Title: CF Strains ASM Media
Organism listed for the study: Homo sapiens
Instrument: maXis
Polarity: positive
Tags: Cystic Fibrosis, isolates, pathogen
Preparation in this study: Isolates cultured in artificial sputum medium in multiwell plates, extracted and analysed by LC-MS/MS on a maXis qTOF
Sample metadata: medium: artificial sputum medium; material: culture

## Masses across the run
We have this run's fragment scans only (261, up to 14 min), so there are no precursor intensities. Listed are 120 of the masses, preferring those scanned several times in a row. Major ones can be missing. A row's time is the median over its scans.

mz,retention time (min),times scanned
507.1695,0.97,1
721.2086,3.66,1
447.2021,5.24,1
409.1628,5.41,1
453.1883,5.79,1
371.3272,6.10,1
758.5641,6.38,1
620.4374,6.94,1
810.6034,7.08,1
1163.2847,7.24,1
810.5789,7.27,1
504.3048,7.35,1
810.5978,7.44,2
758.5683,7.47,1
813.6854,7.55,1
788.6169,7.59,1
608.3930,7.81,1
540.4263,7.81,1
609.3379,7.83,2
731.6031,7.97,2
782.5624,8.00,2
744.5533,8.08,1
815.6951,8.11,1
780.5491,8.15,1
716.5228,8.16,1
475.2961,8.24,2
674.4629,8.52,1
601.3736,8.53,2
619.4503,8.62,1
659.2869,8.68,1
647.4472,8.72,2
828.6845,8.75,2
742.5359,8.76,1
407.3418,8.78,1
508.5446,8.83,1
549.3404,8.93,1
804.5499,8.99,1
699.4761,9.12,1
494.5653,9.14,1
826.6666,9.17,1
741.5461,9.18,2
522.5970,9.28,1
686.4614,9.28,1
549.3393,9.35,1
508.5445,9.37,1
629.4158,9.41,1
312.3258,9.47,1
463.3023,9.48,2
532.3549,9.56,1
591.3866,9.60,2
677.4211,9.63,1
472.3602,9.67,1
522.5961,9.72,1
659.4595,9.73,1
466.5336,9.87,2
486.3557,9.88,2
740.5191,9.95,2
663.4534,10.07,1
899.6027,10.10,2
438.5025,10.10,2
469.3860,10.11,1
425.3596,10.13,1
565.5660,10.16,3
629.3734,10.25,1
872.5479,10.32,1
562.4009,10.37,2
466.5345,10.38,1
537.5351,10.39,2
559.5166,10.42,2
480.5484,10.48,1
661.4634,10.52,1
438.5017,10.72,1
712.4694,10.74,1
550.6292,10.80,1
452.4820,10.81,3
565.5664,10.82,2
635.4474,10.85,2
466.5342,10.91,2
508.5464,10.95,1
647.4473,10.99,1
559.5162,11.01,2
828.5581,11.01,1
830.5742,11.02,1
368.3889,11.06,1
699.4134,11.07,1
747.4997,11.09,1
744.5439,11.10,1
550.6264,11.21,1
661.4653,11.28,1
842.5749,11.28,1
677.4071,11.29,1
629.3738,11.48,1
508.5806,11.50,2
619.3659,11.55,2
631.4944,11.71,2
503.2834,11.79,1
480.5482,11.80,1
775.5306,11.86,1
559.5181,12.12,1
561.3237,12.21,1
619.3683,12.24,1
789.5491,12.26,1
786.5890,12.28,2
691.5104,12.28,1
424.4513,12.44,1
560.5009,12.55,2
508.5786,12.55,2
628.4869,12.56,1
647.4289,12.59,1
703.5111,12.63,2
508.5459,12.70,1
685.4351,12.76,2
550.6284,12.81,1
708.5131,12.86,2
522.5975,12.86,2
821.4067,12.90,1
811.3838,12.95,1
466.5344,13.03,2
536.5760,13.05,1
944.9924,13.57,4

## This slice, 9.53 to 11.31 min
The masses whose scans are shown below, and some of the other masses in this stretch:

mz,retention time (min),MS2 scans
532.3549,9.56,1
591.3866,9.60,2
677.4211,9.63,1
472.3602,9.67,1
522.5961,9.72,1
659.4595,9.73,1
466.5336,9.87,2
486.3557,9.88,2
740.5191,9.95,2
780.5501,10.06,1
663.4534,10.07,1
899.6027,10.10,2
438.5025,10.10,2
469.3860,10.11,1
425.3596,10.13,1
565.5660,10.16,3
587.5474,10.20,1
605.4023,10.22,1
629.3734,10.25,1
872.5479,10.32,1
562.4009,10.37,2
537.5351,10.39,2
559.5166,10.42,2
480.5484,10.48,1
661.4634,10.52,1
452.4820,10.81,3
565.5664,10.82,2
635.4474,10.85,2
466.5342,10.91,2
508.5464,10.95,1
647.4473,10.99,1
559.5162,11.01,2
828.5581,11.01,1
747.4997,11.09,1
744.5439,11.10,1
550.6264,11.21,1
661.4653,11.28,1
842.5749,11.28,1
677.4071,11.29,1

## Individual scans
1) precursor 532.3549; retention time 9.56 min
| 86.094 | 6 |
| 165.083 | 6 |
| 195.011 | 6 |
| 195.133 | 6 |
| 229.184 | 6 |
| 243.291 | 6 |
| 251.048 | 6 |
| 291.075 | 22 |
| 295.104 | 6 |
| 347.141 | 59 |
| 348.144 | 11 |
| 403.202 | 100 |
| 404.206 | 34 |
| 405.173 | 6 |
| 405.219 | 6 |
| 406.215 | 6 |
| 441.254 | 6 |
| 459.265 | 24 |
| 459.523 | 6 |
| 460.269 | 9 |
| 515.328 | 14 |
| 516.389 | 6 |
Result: Best ion formula, uncertain: C31H51NO4P+. This ion alone may not settle the call.
Peak formulas, by exact mass:
347.141 C19H24O4P+
403.202 C23H32O4P+
405.219 C23H34O4P+
406.215 C22H33NO4P+
459.265 C27H40O4P+
515.328 C31H48O4P+

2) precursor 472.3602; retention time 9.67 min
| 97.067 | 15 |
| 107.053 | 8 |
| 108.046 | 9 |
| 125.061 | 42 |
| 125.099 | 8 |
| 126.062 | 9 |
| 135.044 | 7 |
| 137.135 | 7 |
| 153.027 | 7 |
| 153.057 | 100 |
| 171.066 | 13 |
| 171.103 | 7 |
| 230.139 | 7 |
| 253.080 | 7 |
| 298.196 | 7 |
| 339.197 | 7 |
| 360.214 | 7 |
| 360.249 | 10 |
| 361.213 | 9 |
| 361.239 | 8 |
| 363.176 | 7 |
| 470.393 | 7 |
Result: Fragments with one fitting formula: 125.061 C7H9O2+. No formula scored well. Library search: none.

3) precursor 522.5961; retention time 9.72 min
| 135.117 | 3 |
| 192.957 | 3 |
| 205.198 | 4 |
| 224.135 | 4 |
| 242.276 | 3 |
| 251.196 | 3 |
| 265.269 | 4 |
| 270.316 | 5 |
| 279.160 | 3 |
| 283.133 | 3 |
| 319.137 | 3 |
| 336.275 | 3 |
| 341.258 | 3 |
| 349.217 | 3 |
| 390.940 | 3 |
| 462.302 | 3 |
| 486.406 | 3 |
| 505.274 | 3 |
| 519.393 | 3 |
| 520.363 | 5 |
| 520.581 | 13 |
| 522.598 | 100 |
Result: Best ion formula, uncertain: C36H76N+.

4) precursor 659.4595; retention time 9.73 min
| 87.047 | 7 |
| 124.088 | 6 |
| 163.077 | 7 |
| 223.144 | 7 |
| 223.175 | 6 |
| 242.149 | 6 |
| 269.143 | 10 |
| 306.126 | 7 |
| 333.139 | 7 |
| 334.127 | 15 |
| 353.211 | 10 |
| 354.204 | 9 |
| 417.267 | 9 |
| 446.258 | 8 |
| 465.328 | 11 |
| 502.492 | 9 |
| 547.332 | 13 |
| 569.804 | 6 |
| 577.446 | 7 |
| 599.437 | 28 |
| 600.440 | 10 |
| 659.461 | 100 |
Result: Best ion formula, uncertain: C36H64N2NaO7+. The call may need more than this one scan.
Peak formulas, by exact mass:
417.267 C25H37O5+
465.328 C24H46N2NaO5+
547.332 C28H48N2NaO7+
599.437 C34H60N2NaO5+
659.461 precursor

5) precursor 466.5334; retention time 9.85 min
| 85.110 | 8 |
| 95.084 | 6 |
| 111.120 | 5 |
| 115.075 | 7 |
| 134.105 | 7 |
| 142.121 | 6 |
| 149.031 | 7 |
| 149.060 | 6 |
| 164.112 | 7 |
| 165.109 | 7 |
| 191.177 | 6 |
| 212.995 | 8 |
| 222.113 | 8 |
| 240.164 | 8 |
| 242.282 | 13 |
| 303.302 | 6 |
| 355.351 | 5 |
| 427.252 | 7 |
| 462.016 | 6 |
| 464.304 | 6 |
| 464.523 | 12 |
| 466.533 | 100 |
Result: Best ion formula, uncertain: C32H68N+.

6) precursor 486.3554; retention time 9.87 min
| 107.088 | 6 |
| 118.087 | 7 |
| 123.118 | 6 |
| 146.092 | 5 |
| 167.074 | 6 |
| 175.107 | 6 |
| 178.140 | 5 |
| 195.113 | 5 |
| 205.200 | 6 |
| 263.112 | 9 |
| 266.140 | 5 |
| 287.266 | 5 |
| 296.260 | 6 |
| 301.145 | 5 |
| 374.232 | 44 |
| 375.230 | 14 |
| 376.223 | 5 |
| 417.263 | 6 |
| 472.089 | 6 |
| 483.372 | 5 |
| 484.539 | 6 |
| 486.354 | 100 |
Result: Fragments with one fitting formula: 123.118 C9H15+, 118.087 C5H12NO2+. No formula scored well. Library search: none.

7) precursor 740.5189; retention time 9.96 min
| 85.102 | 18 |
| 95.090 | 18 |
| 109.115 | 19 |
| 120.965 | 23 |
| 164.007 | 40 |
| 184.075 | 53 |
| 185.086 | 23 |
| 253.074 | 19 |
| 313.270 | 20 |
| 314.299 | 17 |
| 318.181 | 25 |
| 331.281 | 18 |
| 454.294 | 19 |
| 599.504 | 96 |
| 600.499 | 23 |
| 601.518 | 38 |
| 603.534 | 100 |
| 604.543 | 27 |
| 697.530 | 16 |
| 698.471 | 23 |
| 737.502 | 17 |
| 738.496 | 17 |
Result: The ion is C41H75NO8P+. Likely class: Glycerophospholipids. This scan alone may not settle the call.
Peak formulas, by exact mass:
85.102 C6H13+
184.075 C12H10NO+
318.181 C15H29NO4P+
454.294 C21H45NO7P+
599.504 C39H67O4+
600.499 C38H66NO4+
601.518 C39H69O4+
603.534 C39H71O4+
698.471 C38H69NO8P+

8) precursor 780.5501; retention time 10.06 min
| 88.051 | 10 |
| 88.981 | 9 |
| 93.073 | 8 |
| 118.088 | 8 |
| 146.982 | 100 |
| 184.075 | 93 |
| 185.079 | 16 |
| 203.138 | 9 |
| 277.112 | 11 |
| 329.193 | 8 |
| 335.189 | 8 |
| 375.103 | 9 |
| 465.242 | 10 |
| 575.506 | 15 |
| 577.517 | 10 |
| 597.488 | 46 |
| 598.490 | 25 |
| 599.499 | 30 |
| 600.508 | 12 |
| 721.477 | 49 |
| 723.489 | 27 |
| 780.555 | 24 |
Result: The ion is C42H80NNaO8P+. Likely class: Glycerophospholipids.
Peak formulas, by exact mass:
146.982 C2H5NaO4P+
184.075 C12H10NO+
598.490 C33H70NNaO4P+
721.477 C39H71NaO8P+
723.489 C39H73NaO8P+
780.555 precursor

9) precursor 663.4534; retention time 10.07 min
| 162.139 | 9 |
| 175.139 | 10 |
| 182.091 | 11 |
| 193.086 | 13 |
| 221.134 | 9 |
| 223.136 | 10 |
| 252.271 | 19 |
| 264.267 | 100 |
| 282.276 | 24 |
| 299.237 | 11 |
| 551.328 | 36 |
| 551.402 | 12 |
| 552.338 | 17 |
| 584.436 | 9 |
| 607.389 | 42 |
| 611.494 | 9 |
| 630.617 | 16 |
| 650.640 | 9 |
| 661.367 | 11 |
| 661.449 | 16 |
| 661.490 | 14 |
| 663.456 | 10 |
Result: The ion is C42H64O4P+. This scan alone may not settle the call. Some main peaks are unassigned, so the spectrum may be mixed.

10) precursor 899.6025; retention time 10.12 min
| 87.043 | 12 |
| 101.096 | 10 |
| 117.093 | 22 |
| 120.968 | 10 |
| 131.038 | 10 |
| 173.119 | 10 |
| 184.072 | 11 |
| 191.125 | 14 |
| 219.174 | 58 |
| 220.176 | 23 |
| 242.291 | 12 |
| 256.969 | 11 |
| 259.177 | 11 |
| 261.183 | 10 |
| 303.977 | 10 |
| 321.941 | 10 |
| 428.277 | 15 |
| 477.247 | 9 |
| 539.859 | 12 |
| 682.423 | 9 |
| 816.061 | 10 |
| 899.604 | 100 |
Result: Best ion formula, uncertain: C56H83O9+. This ion alone may not settle the call.

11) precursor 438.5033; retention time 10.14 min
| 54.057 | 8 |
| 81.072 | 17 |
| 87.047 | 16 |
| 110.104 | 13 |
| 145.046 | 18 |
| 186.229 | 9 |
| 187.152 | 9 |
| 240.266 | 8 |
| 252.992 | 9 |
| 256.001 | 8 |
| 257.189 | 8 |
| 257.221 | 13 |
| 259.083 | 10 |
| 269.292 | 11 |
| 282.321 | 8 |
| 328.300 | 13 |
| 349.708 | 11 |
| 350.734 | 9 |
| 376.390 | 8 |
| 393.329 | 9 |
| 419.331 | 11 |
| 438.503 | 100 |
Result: Best ion formula, uncertain: C30H64N+. This scan alone may not settle the call. Some main peaks are unassigned, so the spectrum may be mixed.

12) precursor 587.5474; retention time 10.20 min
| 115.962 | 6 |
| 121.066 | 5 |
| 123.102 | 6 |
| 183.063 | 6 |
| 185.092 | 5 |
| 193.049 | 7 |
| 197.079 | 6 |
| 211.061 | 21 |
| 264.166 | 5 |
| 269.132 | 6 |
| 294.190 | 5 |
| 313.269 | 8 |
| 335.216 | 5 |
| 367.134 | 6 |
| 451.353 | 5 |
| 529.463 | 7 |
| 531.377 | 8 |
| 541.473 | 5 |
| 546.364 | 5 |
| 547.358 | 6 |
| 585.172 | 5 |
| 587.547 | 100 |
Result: Best ion formula, uncertain: C36H72N2NaO2+. This ion alone may not settle the call.

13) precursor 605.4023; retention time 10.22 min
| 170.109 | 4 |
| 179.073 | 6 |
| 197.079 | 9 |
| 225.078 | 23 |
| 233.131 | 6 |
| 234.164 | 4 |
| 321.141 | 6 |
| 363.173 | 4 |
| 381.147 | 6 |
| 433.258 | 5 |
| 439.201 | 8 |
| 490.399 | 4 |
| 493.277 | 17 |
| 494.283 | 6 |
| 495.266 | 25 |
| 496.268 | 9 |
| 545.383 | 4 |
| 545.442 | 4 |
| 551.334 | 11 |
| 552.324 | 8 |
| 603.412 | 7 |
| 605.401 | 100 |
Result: Neutral losses: C2H4O2 to 545.383. No formula scored well. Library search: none.

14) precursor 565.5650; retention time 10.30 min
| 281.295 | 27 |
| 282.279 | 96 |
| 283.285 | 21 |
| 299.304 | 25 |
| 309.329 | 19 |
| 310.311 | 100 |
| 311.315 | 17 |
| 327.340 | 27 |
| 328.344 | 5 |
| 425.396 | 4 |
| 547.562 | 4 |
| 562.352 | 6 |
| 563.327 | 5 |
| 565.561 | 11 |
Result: Likely N-[2-(hexadecanoylamino)ethyl]octadecanamide, CCCCCCCCCCCCCCCCCC(=O)NCCNC(=O)CCCCCCCCCCCCCCC or a close isomer (C36H72N2O2, [M+H]+).
Peak formulas, by exact mass:
281.295 C18H37N2+
282.279 C18H36NO+
299.304 C18H39N2O+
309.329 C20H41N2+
310.311 C20H40NO+
327.340 C20H43N2O+
565.561 precursor

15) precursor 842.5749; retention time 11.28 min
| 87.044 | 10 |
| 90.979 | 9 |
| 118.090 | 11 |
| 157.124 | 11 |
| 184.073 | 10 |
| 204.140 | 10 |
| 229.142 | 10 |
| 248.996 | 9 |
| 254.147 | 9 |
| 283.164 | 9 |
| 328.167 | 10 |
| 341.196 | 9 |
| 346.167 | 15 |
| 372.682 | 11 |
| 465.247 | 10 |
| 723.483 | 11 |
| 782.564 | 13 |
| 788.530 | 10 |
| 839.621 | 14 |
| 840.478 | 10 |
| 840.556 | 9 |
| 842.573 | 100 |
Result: Level 4: C49H81NO8P+.
Peak formulas, by exact mass:
87.044 C4H7O2+
184.073 C5H15NO4P+
204.140 C13H18NO+
229.142 C12H21O4+
248.996 C11H6O5P+
328.167 C16H27NO4P+
346.167 C19H24NO5+
842.573 precursor

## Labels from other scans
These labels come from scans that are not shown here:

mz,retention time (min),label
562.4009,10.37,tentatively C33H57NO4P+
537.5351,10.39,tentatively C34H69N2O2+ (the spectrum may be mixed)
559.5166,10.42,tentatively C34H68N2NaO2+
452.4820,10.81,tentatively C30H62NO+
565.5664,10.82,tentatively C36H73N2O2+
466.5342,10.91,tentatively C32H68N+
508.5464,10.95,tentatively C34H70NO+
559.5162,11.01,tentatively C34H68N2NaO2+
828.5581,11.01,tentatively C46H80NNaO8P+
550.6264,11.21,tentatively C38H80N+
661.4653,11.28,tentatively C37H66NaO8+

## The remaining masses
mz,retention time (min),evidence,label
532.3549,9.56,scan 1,tentatively C31H51NO4P+
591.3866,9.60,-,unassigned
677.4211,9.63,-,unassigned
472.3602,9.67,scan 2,unassigned
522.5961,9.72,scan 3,tentatively C36H76N+
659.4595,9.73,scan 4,tentatively C36H64N2NaO7+
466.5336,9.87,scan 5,tentatively C32H68N+
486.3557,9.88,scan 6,unassigned
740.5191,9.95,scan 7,probably C41H75NO8P+
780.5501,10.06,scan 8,C42H80NNaO8P+
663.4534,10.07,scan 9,probably C42H64O4P+ (the spectrum may be mixed)
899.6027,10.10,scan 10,tentatively C56H83O9+
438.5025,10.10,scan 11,tentatively C30H64N+ (the spectrum may be mixed)
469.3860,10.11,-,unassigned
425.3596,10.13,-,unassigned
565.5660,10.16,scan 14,"likely N-[2-(hexadecanoylamino)ethyl]octadecanamide or an isomer, C36H72N2O2 [M+H]+, usually a lab contaminant"
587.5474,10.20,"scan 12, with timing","probably [M+Na]+ of the molecule that gives 565.5660 (likely N-[2-(hexadecanoylamino)ethyl]octadecanamide or an isomer), usually a lab contaminant"
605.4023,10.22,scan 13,unassigned
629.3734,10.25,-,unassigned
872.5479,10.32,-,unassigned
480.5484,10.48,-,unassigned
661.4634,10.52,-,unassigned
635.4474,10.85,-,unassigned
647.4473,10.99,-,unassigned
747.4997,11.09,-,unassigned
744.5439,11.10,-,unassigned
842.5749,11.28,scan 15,C49H81NO8P+
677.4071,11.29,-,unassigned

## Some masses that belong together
- At 10.16 min, 2 masses probably come from one molecule, likely N-[2-(hexadecanoylamino)ethyl]octadecanamide or an isomer (C36H72N2O2), usually a lab contaminant: 565.5660 [M+H]+ and 587.5474 [M+Na]+.